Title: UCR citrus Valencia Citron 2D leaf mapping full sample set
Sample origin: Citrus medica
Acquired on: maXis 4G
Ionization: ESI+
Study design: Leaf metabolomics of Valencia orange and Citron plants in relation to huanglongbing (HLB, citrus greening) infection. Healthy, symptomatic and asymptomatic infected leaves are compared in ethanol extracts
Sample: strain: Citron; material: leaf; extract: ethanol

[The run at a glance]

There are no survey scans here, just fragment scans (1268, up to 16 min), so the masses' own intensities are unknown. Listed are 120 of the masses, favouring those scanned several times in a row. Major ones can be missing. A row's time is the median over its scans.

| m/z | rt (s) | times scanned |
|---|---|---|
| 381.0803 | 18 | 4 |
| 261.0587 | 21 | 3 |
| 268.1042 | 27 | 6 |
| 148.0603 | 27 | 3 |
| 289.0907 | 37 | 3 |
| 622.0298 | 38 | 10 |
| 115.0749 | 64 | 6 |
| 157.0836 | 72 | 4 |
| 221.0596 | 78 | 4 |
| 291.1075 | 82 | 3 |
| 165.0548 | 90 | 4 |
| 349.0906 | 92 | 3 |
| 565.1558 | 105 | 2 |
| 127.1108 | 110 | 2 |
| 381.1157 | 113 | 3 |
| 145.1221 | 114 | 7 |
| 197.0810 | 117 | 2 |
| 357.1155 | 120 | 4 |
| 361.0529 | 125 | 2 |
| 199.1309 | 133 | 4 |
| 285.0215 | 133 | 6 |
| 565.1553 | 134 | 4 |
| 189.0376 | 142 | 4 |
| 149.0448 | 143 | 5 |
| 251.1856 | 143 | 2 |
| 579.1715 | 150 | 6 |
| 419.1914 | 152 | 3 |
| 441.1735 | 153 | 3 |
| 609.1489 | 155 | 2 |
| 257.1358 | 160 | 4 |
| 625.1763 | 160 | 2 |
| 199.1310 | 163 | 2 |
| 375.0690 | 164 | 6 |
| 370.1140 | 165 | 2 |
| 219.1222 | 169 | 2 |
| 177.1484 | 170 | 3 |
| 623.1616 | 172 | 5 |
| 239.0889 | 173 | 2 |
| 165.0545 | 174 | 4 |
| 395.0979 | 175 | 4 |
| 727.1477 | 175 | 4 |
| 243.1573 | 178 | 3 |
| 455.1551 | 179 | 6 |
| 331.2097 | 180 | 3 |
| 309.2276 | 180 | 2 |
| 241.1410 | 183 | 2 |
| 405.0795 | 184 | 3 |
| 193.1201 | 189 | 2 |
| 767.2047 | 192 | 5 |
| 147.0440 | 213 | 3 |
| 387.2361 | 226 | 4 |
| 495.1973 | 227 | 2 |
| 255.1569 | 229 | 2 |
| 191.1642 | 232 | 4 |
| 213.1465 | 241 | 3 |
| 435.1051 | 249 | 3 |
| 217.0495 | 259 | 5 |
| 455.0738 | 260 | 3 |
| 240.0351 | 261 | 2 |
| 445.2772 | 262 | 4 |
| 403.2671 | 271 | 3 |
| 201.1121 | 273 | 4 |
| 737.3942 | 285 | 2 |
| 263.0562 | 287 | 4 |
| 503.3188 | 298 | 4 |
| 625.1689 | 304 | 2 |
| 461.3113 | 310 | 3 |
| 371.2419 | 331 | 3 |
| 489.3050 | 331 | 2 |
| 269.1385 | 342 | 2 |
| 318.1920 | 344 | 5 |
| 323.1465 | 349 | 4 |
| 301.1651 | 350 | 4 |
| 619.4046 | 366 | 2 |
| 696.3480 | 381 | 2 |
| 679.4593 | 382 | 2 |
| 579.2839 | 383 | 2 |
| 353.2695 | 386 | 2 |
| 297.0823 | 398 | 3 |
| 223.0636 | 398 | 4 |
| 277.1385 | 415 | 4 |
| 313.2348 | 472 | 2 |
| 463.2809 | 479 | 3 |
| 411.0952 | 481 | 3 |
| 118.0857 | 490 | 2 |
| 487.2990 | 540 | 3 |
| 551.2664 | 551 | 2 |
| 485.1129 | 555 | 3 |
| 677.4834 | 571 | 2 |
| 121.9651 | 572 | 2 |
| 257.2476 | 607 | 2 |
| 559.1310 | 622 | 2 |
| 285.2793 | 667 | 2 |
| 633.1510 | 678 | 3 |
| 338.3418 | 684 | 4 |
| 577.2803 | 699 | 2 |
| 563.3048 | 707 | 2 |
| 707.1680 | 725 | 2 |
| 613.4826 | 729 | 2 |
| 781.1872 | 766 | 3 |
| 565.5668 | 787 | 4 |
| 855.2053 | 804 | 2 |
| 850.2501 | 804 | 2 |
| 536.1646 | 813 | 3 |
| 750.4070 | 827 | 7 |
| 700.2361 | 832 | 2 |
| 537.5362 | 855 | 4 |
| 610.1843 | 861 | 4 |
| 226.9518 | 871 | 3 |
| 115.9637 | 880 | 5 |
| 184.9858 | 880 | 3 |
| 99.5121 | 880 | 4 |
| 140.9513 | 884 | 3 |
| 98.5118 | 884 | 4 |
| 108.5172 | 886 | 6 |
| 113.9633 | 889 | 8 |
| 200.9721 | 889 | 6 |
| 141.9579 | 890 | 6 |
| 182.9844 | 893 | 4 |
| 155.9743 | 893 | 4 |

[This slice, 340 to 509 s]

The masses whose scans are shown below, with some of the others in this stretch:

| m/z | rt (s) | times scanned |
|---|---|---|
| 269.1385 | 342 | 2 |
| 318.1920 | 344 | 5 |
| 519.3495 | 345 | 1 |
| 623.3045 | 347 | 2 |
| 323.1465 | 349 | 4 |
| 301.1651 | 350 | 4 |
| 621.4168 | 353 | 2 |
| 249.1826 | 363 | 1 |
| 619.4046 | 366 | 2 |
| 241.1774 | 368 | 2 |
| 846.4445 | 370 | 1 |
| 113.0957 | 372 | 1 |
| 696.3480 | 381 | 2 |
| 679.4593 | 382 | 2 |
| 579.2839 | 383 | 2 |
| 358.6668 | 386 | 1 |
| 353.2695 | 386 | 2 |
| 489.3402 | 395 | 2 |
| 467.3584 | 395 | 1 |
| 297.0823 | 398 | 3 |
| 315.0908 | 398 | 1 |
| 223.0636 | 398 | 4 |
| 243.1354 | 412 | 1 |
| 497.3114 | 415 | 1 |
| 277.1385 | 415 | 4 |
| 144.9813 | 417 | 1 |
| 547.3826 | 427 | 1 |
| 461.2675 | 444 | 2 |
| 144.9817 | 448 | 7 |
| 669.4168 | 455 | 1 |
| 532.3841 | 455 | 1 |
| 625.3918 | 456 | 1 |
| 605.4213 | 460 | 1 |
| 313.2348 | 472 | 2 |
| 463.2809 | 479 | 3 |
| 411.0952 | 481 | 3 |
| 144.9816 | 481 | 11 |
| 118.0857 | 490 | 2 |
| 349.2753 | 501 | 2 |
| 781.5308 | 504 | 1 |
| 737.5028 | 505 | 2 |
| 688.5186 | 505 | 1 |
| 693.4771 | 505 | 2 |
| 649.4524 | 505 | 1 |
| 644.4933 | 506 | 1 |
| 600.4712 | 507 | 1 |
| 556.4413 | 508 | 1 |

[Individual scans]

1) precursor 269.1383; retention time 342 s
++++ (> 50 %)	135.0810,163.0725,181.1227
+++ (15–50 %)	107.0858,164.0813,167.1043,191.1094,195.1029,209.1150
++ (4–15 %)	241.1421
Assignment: Composition C14H21O5+; not identified further. A better scan would help confirm this. Estimated probability 0.90.
Peak formulas, by exact mass: 107.0858 C8H11+ | 135.0810 C9H11O+ | 181.1227 C11H17O2+ (C3H4O3 lost) | 209.1150 C12H17O3+ (C2H4O2 lost) | 241.1421 C13H21O4+ (CO lost)

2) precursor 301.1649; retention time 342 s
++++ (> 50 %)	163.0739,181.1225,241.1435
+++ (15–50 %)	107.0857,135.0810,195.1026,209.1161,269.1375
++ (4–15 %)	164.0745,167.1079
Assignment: Likely formula C15H24O6 ([M+H]+, ion C15H25O6+). Estimated probability 0.96.
Peak formulas, by exact mass: 107.0857 C8H11+ | 135.0810 C9H11O+ | 163.0739 C10H11O2+ | 181.1225 C11H17O2+ | 195.1026 C11H15O3+ | 209.1161 C12H17O3+ (C3H8O3 lost) | 241.1435 C13H21O4+ (C2H4O2 lost) | 269.1375 C14H21O5+ (CH4O lost)

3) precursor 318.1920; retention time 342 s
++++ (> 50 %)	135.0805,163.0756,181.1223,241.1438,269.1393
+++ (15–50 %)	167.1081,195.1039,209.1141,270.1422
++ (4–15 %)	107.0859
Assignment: Likely formula C15H24O6 ([M+NH4]+, ion C15H28NO6+). Estimated probability 0.95.
Peak formulas, by exact mass: 107.0859 C8H11+ | 135.0805 C9H11O+ | 163.0756 C10H11O2+ | 181.1223 C11H17O2+ | 241.1438 C13H21O4+ (C2H7NO2 lost) | 269.1393 C14H21O5+

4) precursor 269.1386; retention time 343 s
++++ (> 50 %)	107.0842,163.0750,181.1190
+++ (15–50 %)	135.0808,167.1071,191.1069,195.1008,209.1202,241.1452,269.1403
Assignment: Composition C14H21O5+; not identified further. Estimated probability 1.00.
Peak formulas, by exact mass: 107.0842 C8H11+ | 135.0808 C9H11O+ | 163.0750 C10H11O2+ | 167.1071 C10H15O2+ | 191.1069 C12H15O2+ (C2H6O3 lost) | 195.1008 C11H15O3+ (C3H6O2 lost) | 269.1403 C14H21O5+ (precursor)

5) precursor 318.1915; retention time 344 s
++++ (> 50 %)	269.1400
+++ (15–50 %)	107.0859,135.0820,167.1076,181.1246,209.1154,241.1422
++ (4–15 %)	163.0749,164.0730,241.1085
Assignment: Composition C15H28NO6+; not identified further. A better scan would help confirm this.

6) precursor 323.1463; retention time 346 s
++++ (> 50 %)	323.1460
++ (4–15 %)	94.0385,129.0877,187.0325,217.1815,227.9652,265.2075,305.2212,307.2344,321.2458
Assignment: Elutes with scan 2, and together they fit one molecule, C15H24O6, as [M+H]+ there and [M+Na]+ here. The ion is then C15H24NaO6+.

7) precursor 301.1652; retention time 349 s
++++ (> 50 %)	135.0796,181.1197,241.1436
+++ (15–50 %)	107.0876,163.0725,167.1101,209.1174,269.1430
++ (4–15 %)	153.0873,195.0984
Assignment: Composition C15H25O6+; not identified further. A better scan would help confirm this. Some main peaks are unassigned, so the spectrum may be mixed.

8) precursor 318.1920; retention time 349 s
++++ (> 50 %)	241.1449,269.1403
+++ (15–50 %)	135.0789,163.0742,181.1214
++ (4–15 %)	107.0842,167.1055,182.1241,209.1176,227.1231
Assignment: Likely formula C15H24O6 ([M+NH4]+, ion C15H28NO6+).

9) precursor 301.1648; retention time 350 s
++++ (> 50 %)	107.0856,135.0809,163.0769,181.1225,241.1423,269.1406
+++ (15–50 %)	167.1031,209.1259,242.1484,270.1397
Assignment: Best ion formula, uncertain: C15H25O6+. Another ion of the same compound would help confirm this. Estimated probability 0.88.
Peak formulas, by exact mass: 107.0856 C8H11+ | 135.0809 C9H11O+ | 181.1225 C11H17O2+ | 241.1423 C13H21O4+ (C2H4O2 lost)

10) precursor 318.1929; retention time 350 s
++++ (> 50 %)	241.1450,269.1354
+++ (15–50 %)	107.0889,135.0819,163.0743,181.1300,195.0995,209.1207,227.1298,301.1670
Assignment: Composition C15H28NO6+; not identified further. A better scan would help confirm this.

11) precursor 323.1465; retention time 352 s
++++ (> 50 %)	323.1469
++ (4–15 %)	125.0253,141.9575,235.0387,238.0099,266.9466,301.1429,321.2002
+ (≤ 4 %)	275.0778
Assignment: Appears at about the same time as scan 2, and together they fit one molecule, C15H24O6, as [M+H]+ there and [M+Na]+ here. That would make the ion C15H24NaO6+.

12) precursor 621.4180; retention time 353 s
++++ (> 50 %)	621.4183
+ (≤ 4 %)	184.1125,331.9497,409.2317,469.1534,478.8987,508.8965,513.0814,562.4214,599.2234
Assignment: Composition C30H62NaO11+; not identified further. Another ion of the same compound would help confirm this.

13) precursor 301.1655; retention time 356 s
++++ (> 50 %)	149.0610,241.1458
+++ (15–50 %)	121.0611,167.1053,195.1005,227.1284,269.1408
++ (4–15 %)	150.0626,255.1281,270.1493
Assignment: Best ion formula, uncertain: C15H25O6+. Another ion of the same compound would help confirm this.

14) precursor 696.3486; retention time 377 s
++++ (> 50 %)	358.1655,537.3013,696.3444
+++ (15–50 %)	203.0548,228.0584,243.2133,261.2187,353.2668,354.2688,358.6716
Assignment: Formula: undetermined. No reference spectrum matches.

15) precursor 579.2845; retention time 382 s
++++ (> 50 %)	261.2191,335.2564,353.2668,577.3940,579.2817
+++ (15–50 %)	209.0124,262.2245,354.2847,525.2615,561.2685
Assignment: Best ion formula, uncertain: C27H47O11S+. Estimated probability 0.69.
Peak formulas, by exact mass: 209.0124 C6H9O6S+ | 261.2191 C18H29O+ | 335.2564 C21H35O3+ | 353.2668 C21H37O4+ | 561.2685 C27H45O10S+ (H2O lost) | 579.2817 C27H47O11S+ (precursor)

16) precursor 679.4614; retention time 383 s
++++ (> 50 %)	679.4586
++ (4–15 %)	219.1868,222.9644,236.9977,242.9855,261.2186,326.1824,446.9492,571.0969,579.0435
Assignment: Best ion formula, uncertain: C33H68NaO12+. Another ion of the same compound would help confirm this.

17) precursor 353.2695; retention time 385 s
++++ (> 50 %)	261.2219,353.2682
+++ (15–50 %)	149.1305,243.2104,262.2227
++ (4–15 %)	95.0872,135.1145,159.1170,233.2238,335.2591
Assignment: Composition C21H37O4+; not identified further. Estimated probability 1.00.
Peak formulas, by exact mass: 159.1170 C12H15+ | 233.2238 C17H29+ | 243.2104 C18H27+ | 261.2219 C18H29O+ (C3H8O3 lost) | 335.2591 C21H35O3+ (H2O lost) | 353.2682 C21H37O4+ (precursor)

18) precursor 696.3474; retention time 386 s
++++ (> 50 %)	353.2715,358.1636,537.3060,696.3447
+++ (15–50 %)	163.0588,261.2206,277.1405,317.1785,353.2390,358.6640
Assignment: Formula: undetermined. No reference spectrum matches.

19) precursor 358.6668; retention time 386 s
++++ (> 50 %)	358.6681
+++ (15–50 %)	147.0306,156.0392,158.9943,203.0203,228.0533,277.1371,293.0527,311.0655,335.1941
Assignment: Formula: undetermined. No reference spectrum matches.

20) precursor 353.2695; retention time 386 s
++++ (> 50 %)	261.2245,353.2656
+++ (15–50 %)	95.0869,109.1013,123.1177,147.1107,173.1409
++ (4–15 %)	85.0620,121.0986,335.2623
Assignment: Composition C21H37O4+; not identified further. Some main peaks are unassigned, so the spectrum may be mixed.

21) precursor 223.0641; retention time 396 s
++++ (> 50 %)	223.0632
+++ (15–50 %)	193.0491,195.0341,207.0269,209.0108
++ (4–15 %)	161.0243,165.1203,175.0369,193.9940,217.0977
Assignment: Reads as siloxane background ion. A better scan would help confirm this. Estimated probability 0.93.

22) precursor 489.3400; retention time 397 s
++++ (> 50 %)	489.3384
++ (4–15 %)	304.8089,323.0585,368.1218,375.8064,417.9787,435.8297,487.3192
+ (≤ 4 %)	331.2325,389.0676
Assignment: Best ion formula, uncertain: C24H50NaO8+. Another ion of the same compound would help confirm this.

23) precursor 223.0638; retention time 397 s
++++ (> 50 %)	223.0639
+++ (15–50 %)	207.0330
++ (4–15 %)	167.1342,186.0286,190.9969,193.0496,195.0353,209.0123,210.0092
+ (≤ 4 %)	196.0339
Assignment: Reads as siloxane background ion. A better scan would help confirm this. Estimated probability 0.93.

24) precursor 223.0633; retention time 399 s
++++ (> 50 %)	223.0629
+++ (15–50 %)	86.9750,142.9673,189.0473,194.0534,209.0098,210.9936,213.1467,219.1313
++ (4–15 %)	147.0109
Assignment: Reads as siloxane background ion. A better scan would help confirm this. Estimated probability 0.93.

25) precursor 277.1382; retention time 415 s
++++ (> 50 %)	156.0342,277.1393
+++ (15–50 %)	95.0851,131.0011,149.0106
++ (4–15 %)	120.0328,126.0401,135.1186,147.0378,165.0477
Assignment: Formula: undetermined. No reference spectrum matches.

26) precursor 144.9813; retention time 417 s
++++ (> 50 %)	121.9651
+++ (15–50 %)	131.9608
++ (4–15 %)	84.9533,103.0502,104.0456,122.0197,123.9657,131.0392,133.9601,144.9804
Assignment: Reads as inorganic or metal-containing ion. Estimated probability 0.80.

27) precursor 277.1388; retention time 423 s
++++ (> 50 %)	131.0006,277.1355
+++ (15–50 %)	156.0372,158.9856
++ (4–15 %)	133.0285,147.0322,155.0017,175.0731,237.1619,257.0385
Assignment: Formula: undetermined. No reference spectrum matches.

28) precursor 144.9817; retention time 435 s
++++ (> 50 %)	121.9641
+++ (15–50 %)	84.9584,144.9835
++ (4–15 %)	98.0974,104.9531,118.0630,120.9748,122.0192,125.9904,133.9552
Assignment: Best ion formula, uncertain: C5H2N2NaS+. A better scan would help confirm this. Some main peaks are unassigned, so the spectrum may be mixed.

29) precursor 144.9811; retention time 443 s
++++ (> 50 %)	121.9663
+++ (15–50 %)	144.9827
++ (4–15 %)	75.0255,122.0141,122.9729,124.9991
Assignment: Best ion formula, uncertain: C2H7ClO3P+. Some main peaks are unassigned, so the spectrum may be mixed.

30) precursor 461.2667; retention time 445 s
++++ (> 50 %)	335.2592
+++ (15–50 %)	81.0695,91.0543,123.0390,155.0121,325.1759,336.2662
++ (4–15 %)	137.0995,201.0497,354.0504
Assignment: Likely formula C23H41O7P ([M+H]+, ion C23H42O7P+). Estimated probability 0.79.
Peak formulas, by exact mass: 81.0695 C6H9+ | 91.0543 C7H7+ | 325.1759 C14H30O6P+ | 335.2592 C21H35O3+
Possible structures for C23H41O7P [M+H]+ (probability): CCC=CCC=CCC=CCCCCCCCC(=O)OCC(O)COP(=O)(O)OCC (31%) | CCCCCC=CCC=CCC=CCCCCC(=O)OCC(O)COP(=O)(O)OCC (22%) | Cyclipostin A, CCCCC(O)CCCCCCCCCCCOP1(=O)OCC2COC(=O)C2=C(C)O1 (12%) | Cyclipostin C, CCC(O)CCCCCCCCCCCCCOP1(=O)OCC2COC(=O)C2=C(C)O1 (5%) | not listed (30%)

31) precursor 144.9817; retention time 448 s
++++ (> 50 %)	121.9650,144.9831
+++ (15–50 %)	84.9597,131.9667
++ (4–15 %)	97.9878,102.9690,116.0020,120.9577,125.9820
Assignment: Reads as inorganic or metal-containing ion. Estimated probability 0.80.

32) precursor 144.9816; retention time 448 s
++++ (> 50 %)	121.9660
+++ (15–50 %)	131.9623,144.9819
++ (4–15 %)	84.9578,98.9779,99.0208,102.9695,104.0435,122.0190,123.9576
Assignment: Reads as inorganic or metal-containing ion. Estimated probability 0.80.

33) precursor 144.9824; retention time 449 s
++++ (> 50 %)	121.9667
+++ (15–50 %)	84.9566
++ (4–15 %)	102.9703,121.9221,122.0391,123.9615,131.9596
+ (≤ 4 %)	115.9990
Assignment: Reads as inorganic or metal-containing ion. Estimated probability 0.80.

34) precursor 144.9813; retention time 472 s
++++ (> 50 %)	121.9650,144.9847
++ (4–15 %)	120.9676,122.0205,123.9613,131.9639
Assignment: Reads as inorganic or metal-containing ion. Estimated probability 0.80.

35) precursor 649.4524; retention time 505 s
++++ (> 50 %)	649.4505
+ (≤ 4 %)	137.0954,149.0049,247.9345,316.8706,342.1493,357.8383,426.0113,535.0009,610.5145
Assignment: Best ion formula, uncertain: C32H66NaO11+. Another ion of the same compound would help confirm this.

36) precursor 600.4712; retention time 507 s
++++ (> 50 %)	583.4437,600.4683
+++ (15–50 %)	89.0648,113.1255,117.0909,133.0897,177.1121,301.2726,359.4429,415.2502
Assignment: [M+NH4]+ of C30H62O10; a weak lead is Polidocanol, CCCCCCCCCCCCOCCOCCOCCOCCOCCOCCOCCOCCOCCO or something close to it.

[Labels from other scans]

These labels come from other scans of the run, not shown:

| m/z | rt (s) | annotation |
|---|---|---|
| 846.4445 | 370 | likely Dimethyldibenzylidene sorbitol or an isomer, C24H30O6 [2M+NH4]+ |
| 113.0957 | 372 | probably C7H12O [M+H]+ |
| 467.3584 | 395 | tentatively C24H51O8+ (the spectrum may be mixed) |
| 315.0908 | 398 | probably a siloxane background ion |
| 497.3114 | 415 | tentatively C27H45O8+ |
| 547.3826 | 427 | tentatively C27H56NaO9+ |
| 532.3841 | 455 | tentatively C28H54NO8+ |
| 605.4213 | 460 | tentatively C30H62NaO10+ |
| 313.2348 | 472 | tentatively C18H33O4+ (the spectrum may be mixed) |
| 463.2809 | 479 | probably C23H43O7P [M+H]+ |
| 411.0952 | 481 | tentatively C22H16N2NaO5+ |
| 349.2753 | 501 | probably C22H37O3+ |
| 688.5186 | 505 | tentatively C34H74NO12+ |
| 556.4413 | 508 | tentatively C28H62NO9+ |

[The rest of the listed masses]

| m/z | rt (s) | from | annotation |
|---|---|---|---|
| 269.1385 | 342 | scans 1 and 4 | probably C14H21O5+ |
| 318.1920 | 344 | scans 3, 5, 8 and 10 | probably C15H24O6 [M+NH4]+ |
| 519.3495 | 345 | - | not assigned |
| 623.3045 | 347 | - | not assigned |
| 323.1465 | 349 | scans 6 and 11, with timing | probably [M+Na]+ of the molecule that gives 301.1651 (C15H24O6) |
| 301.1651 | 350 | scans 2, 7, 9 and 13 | probably C15H24O6 [M+H]+ |
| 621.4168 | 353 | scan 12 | probably C30H62NaO11+ |
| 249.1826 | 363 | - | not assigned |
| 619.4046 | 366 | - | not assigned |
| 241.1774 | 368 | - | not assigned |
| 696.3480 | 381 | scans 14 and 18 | not assigned |
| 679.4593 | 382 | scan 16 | tentatively C33H68NaO12+ |
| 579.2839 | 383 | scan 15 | tentatively C27H47O11S+ |
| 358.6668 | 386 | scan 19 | not assigned |
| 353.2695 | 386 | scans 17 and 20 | C21H37O4+ |
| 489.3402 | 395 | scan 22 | tentatively C24H50NaO8+ |
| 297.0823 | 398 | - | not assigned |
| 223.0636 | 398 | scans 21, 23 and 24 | probably a siloxane background ion |
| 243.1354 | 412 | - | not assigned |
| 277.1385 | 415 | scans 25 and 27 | not assigned |
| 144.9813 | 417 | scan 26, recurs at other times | probably an inorganic or metal-containing ion (perhaps background, or a peak's tail) |
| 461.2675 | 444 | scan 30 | probably C23H41O7P [M+H]+ |
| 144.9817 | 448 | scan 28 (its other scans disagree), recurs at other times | tentatively C5H2N2NaS+ (the spectrum may be mixed) (perhaps background, or a peak's tail) |
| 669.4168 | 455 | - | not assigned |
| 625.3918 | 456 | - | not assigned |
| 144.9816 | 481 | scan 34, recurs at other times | probably an inorganic or metal-containing ion (perhaps background, or a peak's tail) |
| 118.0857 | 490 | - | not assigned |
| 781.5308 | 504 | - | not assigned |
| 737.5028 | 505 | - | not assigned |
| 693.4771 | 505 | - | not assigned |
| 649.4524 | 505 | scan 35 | tentatively C32H66NaO11+ |
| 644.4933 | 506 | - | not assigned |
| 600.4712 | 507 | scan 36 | tentatively Polidocanol or an isomer, C30H62O10 [M+NH4]+, usually a lab contaminant |

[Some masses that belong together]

- At 350 s, 2 masses probably come from one molecule, C15H24O6: 301.1651 [M+H]+ and 323.1465 [M+Na]+.